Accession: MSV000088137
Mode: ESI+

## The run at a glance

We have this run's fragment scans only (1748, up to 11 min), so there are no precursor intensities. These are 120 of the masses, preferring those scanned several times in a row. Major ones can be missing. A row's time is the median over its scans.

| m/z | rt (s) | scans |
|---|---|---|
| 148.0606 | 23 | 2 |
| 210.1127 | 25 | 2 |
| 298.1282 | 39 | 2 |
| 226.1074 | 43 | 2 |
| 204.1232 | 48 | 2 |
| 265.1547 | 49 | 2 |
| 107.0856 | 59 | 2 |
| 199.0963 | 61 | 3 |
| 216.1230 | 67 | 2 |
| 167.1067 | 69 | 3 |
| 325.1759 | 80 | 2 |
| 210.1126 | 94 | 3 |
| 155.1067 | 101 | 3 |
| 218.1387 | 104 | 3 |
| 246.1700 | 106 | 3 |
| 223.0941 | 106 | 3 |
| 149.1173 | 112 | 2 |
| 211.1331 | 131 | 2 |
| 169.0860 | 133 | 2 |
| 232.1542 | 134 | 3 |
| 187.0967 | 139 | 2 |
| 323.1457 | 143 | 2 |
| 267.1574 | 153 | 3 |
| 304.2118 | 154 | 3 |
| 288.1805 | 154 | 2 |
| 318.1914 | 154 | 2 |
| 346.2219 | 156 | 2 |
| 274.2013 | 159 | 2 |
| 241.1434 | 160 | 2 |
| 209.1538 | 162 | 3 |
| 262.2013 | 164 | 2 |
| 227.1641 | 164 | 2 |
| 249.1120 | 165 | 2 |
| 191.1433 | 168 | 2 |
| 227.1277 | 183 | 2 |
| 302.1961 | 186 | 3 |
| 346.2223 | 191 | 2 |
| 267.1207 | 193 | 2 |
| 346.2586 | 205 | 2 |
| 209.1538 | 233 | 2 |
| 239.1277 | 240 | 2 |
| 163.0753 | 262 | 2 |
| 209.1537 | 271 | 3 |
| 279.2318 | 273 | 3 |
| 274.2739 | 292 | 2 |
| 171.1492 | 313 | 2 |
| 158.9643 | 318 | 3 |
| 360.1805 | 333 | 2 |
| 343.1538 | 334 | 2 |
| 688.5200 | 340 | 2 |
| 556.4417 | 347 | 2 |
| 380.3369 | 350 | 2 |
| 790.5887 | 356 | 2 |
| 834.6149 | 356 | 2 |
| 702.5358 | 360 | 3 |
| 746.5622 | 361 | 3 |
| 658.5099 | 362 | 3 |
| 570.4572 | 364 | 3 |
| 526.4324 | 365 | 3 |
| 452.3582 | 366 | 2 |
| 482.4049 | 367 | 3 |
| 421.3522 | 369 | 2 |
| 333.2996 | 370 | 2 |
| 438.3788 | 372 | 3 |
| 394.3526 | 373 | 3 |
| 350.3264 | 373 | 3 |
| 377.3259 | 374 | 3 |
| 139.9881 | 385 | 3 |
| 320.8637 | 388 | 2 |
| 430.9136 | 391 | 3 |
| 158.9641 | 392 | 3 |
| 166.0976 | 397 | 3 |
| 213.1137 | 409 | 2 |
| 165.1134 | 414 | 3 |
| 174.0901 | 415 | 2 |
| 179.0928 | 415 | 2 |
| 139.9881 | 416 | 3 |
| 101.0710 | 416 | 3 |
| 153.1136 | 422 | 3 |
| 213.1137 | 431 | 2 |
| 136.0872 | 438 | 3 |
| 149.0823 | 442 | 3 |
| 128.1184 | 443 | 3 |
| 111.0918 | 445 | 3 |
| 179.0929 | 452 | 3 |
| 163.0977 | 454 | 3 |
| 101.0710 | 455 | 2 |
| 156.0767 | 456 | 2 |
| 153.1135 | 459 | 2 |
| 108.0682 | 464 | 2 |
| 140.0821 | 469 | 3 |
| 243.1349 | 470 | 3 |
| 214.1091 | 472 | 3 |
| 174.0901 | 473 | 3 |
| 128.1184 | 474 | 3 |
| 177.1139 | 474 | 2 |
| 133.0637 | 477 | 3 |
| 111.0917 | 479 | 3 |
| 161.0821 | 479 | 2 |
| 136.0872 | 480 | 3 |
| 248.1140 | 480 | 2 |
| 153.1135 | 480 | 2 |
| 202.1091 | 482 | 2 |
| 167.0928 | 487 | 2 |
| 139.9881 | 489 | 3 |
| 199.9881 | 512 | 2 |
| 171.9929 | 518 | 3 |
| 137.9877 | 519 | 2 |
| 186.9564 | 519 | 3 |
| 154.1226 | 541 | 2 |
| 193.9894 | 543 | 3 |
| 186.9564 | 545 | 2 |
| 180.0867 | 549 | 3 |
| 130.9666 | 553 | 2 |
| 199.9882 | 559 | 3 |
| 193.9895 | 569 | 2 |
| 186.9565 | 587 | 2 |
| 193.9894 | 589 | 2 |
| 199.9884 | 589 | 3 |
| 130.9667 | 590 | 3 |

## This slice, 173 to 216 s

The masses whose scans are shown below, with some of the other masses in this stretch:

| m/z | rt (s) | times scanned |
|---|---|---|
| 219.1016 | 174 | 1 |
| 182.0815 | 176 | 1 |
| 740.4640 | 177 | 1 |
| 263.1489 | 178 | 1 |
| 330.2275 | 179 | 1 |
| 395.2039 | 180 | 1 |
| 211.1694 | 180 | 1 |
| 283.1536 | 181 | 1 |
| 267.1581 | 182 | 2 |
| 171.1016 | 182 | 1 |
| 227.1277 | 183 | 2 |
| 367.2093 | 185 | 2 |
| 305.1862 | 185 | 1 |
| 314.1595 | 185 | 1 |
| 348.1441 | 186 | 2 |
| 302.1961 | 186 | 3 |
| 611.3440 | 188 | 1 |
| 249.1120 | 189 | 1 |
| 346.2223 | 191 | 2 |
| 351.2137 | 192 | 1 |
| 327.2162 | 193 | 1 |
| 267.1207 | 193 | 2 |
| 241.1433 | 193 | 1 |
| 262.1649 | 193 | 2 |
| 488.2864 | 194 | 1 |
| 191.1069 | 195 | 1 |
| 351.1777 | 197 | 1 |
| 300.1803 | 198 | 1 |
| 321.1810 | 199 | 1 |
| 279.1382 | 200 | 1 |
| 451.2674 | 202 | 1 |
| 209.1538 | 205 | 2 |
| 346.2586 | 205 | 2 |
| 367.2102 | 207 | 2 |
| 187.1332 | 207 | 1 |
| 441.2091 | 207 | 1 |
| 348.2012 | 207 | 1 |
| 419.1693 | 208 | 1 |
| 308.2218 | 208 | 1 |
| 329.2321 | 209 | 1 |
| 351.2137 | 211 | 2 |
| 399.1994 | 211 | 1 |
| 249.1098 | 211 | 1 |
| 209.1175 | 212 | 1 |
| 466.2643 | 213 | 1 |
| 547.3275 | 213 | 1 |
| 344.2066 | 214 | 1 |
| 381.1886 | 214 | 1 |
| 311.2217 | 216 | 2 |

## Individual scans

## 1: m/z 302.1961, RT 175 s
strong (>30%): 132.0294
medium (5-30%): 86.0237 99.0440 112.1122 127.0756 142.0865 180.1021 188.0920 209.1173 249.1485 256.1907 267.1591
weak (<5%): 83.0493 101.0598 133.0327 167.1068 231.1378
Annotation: Likely formula C15H27NO5 ([M+H]+, ion C15H28NO5+).
Fragment ions:
- 83.0493 = C5H7O+
- 86.0237 = C3H4NO2+
- 99.0440 = C5H7O2+
- 101.0598 = C5H9O2+
- 112.1122 = C7H14N+
- 127.0756 = C7H11O2+
- 132.0294 = C4H6NO4+
- 142.0865 = C7H12NO2+
- 167.1068 = C10H15O2+
- 188.0920 = C8H14NO4+
- 209.1173 = C12H17O3+
- 231.1378 = C15H19O2+
- 249.1485 = C15H21O3+
- 256.1907 = C14H26NO3+
- 267.1591 = C15H23O4+

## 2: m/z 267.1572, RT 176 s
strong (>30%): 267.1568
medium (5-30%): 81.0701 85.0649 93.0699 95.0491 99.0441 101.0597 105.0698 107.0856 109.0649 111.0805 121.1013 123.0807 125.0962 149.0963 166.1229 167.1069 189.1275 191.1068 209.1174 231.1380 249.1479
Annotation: Tentative composition C13H24NaO4+. This scan alone may not settle the call.
Fragment ions:
- 81.0701 = C6H9+
- 85.0649 = C5H9O+
- 93.0699 = C7H9+
- 95.0491 = C6H7O+
- 99.0441 = C5H7O2+
- 101.0597 = C5H9O2+
- 105.0698 = C8H9+
- 107.0856 = C8H11+
- 109.0649 = C7H9O+
- 111.0805 = C7H11O+
- 121.1013 = C9H13+
- 123.0807 = C8H11O+
- 125.0962 = C8H13O+
- 149.0963 = C10H13O+
- 167.1069 = C10H15O2+
- 189.1275 = C13H17O+
- 267.1568 = C13H24NaO4+ (precursor)

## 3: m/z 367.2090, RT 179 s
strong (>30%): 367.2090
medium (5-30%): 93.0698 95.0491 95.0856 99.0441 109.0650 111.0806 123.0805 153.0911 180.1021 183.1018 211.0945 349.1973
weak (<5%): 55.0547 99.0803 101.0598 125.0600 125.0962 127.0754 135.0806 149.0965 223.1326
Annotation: Low-mass fragments fit 153.0911 C9H13O2+, 149.0965 C10H13O+, 135.0806 C9H11O+, 127.0754 C7H11O2+, 125.0962 C8H13O+, 125.0600 C7H9O2+, 123.0805 C8H11O+, 111.0806 C7H11O+, 109.0650 C7H9O+, 101.0598 C5H9O2+, 99.0803 C6H11O+, 99.0441 C5H7O2+, 95.0856 C7H11+, 95.0491 C6H7O+, 93.0698 C7H9+, 55.0547 C4H7+.

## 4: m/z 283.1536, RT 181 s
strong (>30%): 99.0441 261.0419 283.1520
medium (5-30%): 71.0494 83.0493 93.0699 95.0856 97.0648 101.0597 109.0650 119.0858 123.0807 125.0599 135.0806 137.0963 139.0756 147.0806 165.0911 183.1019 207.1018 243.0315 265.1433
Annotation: Low-mass fragments fit 165.0911 C10H13O2+, 139.0756 C8H11O2+, 137.0963 C9H13O+, 135.0806 C9H11O+, 125.0599 C7H9O2+, 123.0807 C8H11O+, 119.0858 C9H11+, 109.0650 C7H9O+, 101.0597 C5H9O2+, 99.0441 C5H7O2+, 97.0648 C6H9O+, 95.0856 C7H11+, 93.0699 C7H9+, 83.0493 C5H7O+, 71.0494 C4H7O+.

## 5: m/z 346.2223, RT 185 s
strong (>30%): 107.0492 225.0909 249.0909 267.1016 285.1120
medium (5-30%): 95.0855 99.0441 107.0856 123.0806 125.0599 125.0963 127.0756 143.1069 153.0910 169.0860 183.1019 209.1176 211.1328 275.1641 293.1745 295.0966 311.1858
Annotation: Likely formula C17H28O6 ([M+NH4]+, ion C17H32NO6+).
Fragment ions:
- 95.0855 = C7H11+
- 99.0441 = C5H7O2+
- 107.0492 = C7H7O+
- 107.0856 = C8H11+
- 123.0806 = C8H11O+
- 125.0599 = C7H9O2+
- 125.0963 = C8H13O+
- 127.0756 = C7H11O2+
- 143.1069 = C8H15O2+
- 153.0910 = C9H13O2+
- 169.0860 = C9H13O3+
- 183.1019 = C10H15O3+
- 211.1328 = C12H19O3+
- 275.1641 = C17H23O3+
- 293.1745 = C17H25O4+
- 311.1858 = C17H27O5+

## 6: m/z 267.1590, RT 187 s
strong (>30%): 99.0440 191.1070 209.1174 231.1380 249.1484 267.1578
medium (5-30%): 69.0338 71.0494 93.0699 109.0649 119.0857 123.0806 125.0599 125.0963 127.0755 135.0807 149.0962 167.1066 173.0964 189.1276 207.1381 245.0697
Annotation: Ion formula C15H23O4+; adduct and structure open.
Fragment ions:
- 69.0338 = C4H5O+
- 71.0494 = C4H7O+
- 93.0699 = C7H9+
- 99.0440 = C5H7O2+
- 109.0649 = C7H9O+
- 119.0857 = C9H11+
- 123.0806 = C8H11O+
- 125.0599 = C7H9O2+
- 125.0963 = C8H13O+
- 127.0755 = C7H11O2+
- 135.0807 = C9H11O+
- 149.0962 = C10H13O+
- 167.1066 = C10H15O2+
- 173.0964 = C12H13O+
- 189.1276 = C13H17O+
- 191.1070 = C12H15O2+
- 207.1381 = C13H19O2+
- 209.1174 = C12H17O3+
- 231.1380 = C15H19O2+
- 249.1484 = C15H21O3+
- 267.1578 = C15H23O4+ (precursor)

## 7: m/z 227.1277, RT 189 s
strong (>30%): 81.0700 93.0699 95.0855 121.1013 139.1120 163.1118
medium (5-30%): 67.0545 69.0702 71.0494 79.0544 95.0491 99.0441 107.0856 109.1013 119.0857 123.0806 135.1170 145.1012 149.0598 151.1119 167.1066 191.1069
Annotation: Ion formula C12H19O4+; adduct and structure open. May be an in-source fragment.
Fragment ions:
- 67.0545 = C5H7+
- 69.0702 = C5H9+
- 71.0494 = C4H7O+
- 79.0544 = C6H7+
- 81.0700 = C6H9+
- 93.0699 = C7H9+
- 95.0491 = C6H7O+
- 95.0855 = C7H11+
- 99.0441 = C5H7O2+
- 107.0856 = C8H11+
- 109.1013 = C8H13+
- 119.0857 = C9H11+
- 121.1013 = C9H13+
- 123.0806 = C8H11O+
- 135.1170 = C10H15+
- 139.1120 = C9H15O+
- 145.1012 = C11H13+
- 149.0598 = C9H9O2+
- 151.1119 = C10H15O+
- 163.1118 = C11H15O+
- 167.1066 = C10H15O2+
- 191.1069 = C12H15O2+

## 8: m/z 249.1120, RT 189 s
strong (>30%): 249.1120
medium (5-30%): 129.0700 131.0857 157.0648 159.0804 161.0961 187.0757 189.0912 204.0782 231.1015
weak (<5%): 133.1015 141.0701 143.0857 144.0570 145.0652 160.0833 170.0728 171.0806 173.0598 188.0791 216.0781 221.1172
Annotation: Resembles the [M+H-H2O]+ spectrum of 1-[3-hydroxy-2-(2-hydroxypropan-2-yl)-2,3-dihydro-1-benzofuran-5-yl]ethanone (CC(=O)c1ccc2c(c1)C(O)C(C(C)(C)O)O2, m/z 219.1016); the precursor differs by +CH2O. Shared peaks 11, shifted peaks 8. That gives C14H17O4+. The formula is firmer than the structure.
Fragment ions:
- 129.0700 = C10H9+
- 131.0857 = C10H11+
- 133.1015 = C10H13+
- 141.0701 = C11H9+
- 145.0652 = C10H9O+
- 157.0648 = C11H9O+
- 159.0804 = C11H11O+
- 161.0961 = C11H13O+
- 171.0806 = C12H11O+
- 187.0757 = C12H11O2+
- 189.0912 = C12H13O2+
- 204.0782 = C12H12O3+•
- 216.0781 = C13H12O3+•
- 231.1015 = C14H15O3+
- 249.1120 = C14H17O4+ (precursor)

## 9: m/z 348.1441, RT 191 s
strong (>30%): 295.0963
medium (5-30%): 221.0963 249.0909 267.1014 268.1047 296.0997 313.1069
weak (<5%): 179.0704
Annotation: Likely formula C18H18O6 ([M+NH4]+, ion C18H22NO6+).
Chance of each structure for C18H18O6 [M+NH4]+:
- O=C(O)CCc1ccc(O)c(-c2cc(CCC(=O)O)ccc2O)c1, p=21%
- 2,2-bis(3-hydroxyphenyl)hexanedioic acid, O=C(O)CCCC(C(=O)O)(c1cccc(O)c1)c1cccc(O)c1, p=5%
- none of these, p=74%
Fragment ions:
- 179.0704 = C10H11O3+
- 221.0963 = C16H13O+
- 249.0909 = C17H13O2+
- 267.1014 = C17H15O3+
- 295.0963 = C18H15O4+
- 313.1069 = C18H17O5+

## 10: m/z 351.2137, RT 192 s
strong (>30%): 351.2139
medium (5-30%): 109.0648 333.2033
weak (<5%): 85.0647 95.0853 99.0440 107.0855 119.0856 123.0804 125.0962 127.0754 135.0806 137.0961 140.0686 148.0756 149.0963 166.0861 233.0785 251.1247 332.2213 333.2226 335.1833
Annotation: Likely formula C18H32O5 ([M+Na]+, ion C18H32NaO5+). This scan alone may not settle the call.
Fragment ions:
- 85.0647 = C5H9O+
- 95.0853 = C7H11+
- 99.0440 = C5H7O2+
- 107.0855 = C8H11+
- 109.0648 = C7H9O+
- 119.0856 = C9H11+
- 123.0804 = C8H11O+
- 125.0962 = C8H13O+
- 127.0754 = C7H11O2+
- 135.0806 = C9H11O+
- 137.0961 = C9H13O+
- 149.0963 = C10H13O+
- 251.1247 = C12H20NaO4+
- 333.2033 = C18H30NaO4+
- 335.1833 = C17H28NaO5+
- 351.2139 = C18H32NaO5+ (precursor)

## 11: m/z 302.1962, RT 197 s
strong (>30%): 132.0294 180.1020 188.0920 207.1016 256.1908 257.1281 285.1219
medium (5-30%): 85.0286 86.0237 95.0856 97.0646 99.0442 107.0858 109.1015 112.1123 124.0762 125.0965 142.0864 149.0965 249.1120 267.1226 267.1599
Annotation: Likely formula C15H27NO5 ([M+H]+, ion C15H28NO5+).
Fragment ions:
- 85.0286 = C4H5O2+
- 86.0237 = C3H4NO2+
- 95.0856 = C7H11+
- 97.0646 = C6H9O+
- 99.0442 = C5H7O2+
- 107.0858 = C8H11+
- 109.1015 = C8H13+
- 112.1123 = C7H14N+
- 124.0762 = C7H10NO+
- 125.0965 = C8H13O+
- 132.0294 = C4H6NO4+
- 142.0864 = C7H12NO2+
- 149.0965 = C10H13O+
- 188.0920 = C8H14NO4+
- 207.1016 = C12H15O3+
- 256.1908 = C14H26NO3+
- 267.1599 = C15H23O4+

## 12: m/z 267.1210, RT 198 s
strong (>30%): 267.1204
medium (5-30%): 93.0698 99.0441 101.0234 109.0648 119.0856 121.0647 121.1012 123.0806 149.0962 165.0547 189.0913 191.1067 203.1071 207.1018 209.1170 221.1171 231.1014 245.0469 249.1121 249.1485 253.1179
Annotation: Ranked ion formulas (unconfirmed): C12H20NaO5+, score 0.09. Low-mass fragments fit 149.0962 C10H13O+, 123.0806 C8H11O+, 121.1012 C9H13+, 121.0647 C8H9O+, 119.0856 C9H11+, 109.0648 C7H9O+, 101.0234 C4H5O3+, 99.0441 C5H7O2+, 93.0698 C7H9+.

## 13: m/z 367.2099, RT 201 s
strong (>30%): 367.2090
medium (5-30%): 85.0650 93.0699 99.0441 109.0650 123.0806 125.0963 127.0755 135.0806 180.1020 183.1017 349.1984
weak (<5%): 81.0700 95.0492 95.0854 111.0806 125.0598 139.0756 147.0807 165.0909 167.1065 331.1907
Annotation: Low-mass fragments fit 139.0756 C8H11O2+, 135.0806 C9H11O+, 127.0755 C7H11O2+, 125.0963 C8H13O+, 125.0598 C7H9O2+, 123.0806 C8H11O+, 111.0806 C7H11O+, 109.0650 C7H9O+, 99.0441 C5H7O2+, 95.0854 C7H11+, 95.0492 C6H7O+, 93.0699 C7H9+, 85.0650 C5H9O+, 81.0700 C6H9+.

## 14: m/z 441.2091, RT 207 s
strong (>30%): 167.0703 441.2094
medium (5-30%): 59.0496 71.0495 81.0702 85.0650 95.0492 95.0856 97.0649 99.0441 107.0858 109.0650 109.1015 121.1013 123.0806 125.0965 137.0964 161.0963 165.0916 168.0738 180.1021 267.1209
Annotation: Ranked ion formulas (unconfirmed): C26H33O4S+, score 0.38; C20H34NaO9+, score 0.19. Low-mass fragments fit 165.0916 C10H13O2+, 137.0964 C9H13O+, 125.0965 C8H13O+, 123.0806 C8H11O+, 121.1013 C9H13+, 109.1015 C8H13+, 109.0650 C7H9O+, 107.0858 C8H11+, 99.0441 C5H7O2+, 97.0649 C6H9O+, 95.0856 C7H11+, 95.0492 C6H7O+, 85.0650 C5H9O+, 81.0702 C6H9+, 71.0495 C4H7O+, 59.0496 C3H7O+.

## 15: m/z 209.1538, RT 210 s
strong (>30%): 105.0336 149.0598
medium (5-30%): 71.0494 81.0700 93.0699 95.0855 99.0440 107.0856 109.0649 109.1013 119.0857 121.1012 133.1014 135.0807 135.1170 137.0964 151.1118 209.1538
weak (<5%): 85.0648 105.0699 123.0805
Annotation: Likely formula C13H20O2 ([M+H]+, ion C13H21O2+). Some main peaks are unassigned, so the spectrum may be mixed.

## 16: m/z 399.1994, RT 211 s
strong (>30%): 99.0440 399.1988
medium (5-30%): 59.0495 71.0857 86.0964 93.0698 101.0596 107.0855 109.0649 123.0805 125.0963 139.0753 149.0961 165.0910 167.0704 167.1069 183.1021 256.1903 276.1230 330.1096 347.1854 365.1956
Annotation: Low-mass fragments fit 167.1069 C10H15O2+, 167.0704 C9H11O3+, 149.0961 C10H13O+, 125.0963 C8H13O+, 123.0805 C8H11O+, 109.0649 C7H9O+, 107.0855 C8H11+, 101.0596 C5H9O2+, 99.0440 C5H7O2+, 93.0698 C7H9+, 86.0964 C5H12N+, 71.0857 C5H11+, 59.0495 C3H7O+.

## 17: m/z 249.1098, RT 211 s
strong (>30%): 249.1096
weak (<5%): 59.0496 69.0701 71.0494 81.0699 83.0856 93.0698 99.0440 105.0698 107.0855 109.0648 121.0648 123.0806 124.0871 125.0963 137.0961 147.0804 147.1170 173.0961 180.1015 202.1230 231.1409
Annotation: Tentative composition C12H18NaO4+. This scan alone may not settle the call.
Fragment ions:
- 59.0496 = C3H7O+
- 69.0701 = C5H9+
- 71.0494 = C4H7O+
- 81.0699 = C6H9+
- 83.0856 = C6H11+
- 93.0698 = C7H9+
- 99.0440 = C5H7O2+
- 105.0698 = C8H9+
- 107.0855 = C8H11+
- 109.0648 = C7H9O+
- 121.0648 = C8H9O+
- 123.0806 = C8H11O+
- 125.0963 = C8H13O+
- 137.0961 = C9H13O+
- 147.0804 = C10H11O+
- 147.1170 = C11H15+
- 173.0961 = C12H13O+
- 249.1096 = C12H18NaO4+ (precursor)

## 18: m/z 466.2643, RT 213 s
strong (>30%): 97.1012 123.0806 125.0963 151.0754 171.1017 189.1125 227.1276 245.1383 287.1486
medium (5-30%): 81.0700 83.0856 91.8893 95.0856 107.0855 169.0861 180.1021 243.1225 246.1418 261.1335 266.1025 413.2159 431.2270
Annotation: Tentative composition C21H40NO10+.
Fragment ions:
- 81.0700 = C6H9+
- 83.0856 = C6H11+
- 95.0856 = C7H11+
- 97.1012 = C7H13+
- 107.0855 = C8H11+
- 123.0806 = C8H11O+
- 125.0963 = C8H13O+
- 151.0754 = C9H11O2+
- 169.0861 = C9H13O3+
- 171.1017 = C9H15O3+
- 180.1021 = C10H14NO2+
- 189.1125 = C9H17O4+
- 227.1276 = C12H19O4+
- 243.1225 = C12H19O5+
- 245.1383 = C12H21O5+
- 261.1335 = C12H21O6+
- 287.1486 = C14H23O6+
- 431.2270 = C21H35O9+

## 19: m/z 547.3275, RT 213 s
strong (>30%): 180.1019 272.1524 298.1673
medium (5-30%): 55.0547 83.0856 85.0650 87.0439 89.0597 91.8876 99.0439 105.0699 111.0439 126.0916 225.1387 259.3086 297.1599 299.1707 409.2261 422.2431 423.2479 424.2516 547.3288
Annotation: Likely formula C32H42N4O4 ([M+H]+, ion C32H43N4O4+). This scan alone may not settle the call.
Fragment ions:
- 55.0547 = C4H7+
- 83.0856 = C6H11+
- 85.0650 = C5H9O+
- 87.0439 = C4H7O2+
- 99.0439 = C5H7O2+
- 105.0699 = C8H9+
- 111.0439 = C6H7O2+
- 126.0916 = C7H12NO+
- 180.1019 = C10H14NO2+
- 225.1387 = C15H17N2+
- 272.1524 = C16H20N2O2+•
- 297.1599 = C18H21N2O2+
- 298.1673 = C18H22N2O2+•
- 422.2431 = C25H32N3O3+
- 547.3288 = C32H43N4O4+ (precursor)

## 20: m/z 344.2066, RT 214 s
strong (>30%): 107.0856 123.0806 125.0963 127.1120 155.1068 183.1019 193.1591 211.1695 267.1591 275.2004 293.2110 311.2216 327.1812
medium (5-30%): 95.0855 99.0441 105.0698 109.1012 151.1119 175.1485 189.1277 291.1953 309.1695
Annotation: Likely formula C17H26O6 ([M+NH4]+, ion C17H30NO6+).
Fragment ions:
- 95.0855 = C7H11+
- 99.0441 = C5H7O2+
- 105.0698 = C8H9+
- 107.0856 = C8H11+
- 109.1012 = C8H13+
- 123.0806 = C8H11O+
- 125.0963 = C8H13O+
- 127.1120 = C8H15O+
- 151.1119 = C10H15O+
- 155.1068 = C9H15O2+
- 175.1485 = C13H19+
- 183.1019 = C10H15O3+
- 189.1277 = C13H17O+
- 193.1591 = C13H21O+
- 211.1695 = C13H23O2+
- 267.1591 = C15H23O4+
- 309.1695 = C17H25O5+
- 327.1812 = C17H27O6+

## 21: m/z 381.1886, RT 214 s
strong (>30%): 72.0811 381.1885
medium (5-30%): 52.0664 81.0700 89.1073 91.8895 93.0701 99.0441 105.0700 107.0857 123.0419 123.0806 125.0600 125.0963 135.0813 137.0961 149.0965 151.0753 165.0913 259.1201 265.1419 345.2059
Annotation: Likely formula C18H30O7 ([M+Na]+, ion C18H30NaO7+). This ion alone may not settle the call.
Fragment ions:
- 81.0700 = C6H9+
- 93.0701 = C7H9+
- 99.0441 = C5H7O2+
- 105.0700 = C8H9+
- 107.0857 = C8H11+
- 123.0419 = C5H8NaO2+
- 123.0806 = C8H11O+
- 125.0600 = C7H9O2+
- 125.0963 = C8H13O+
- 135.0813 = C9H11O+
- 137.0961 = C9H13O+
- 149.0965 = C10H13O+
- 151.0753 = C9H11O2+
- 165.0913 = C10H13O2+
- 265.1419 = C13H22NaO4+
- 381.1885 = C18H30NaO7+ (precursor)

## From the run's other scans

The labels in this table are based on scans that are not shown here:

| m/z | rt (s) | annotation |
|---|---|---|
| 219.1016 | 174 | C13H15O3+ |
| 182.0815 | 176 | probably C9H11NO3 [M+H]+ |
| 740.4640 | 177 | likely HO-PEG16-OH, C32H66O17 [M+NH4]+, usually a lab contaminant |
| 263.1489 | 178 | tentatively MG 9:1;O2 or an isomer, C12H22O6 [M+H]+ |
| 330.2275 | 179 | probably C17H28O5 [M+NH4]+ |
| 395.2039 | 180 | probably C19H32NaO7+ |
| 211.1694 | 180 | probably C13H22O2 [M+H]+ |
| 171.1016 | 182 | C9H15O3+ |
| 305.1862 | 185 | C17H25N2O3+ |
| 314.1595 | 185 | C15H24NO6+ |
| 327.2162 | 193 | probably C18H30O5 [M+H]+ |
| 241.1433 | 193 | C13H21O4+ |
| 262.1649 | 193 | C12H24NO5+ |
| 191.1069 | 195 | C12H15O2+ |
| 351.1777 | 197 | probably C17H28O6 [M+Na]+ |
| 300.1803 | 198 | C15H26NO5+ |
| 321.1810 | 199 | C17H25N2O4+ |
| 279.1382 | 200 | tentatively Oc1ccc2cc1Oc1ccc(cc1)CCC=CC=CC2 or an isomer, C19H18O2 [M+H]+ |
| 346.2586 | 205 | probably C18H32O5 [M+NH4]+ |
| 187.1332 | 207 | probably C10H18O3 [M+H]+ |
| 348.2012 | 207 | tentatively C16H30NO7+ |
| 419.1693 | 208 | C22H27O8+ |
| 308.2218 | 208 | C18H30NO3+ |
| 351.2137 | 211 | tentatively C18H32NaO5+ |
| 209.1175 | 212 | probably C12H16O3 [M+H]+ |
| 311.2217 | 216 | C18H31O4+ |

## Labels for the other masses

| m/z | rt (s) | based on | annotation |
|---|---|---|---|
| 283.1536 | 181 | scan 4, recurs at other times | unknown (perhaps background, or a peak's tail) |
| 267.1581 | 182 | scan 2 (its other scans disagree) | tentatively C13H24NaO4+ |
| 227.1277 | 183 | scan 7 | C12H19O4+ |
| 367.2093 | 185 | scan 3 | unknown |
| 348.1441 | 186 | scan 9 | probably C18H18O6 [M+NH4]+ |
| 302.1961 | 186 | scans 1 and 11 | probably C15H27NO5 [M+H]+ |
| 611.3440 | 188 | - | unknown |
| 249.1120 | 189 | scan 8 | C14H17O4+ |
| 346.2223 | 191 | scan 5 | probably C17H28O6 [M+NH4]+ |
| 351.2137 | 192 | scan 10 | probably C18H32O5 [M+Na]+ |
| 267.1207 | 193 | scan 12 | unknown |
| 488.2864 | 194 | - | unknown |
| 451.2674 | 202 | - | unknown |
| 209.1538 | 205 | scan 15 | probably C13H20O2 [M+H]+ (the spectrum may be mixed) |
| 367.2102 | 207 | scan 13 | unknown |
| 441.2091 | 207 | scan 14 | unknown |
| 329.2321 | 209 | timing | probably [M+H]+ of the molecule that gives 346.2586 (C18H32O5) |
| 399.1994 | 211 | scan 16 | unknown |
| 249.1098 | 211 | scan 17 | tentatively C12H18NaO4+ |
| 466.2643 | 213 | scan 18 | tentatively C21H40NO10+ |
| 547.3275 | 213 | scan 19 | probably C32H42N4O4 [M+H]+ |
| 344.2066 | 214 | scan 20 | probably C17H26O6 [M+NH4]+ |
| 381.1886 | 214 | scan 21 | probably C18H30O7 [M+Na]+ |

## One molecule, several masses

- At 205 s, 2 masses probably come from one molecule, C18H32O5: 346.2586 [M+NH4]+ and 329.2321 [M+H]+.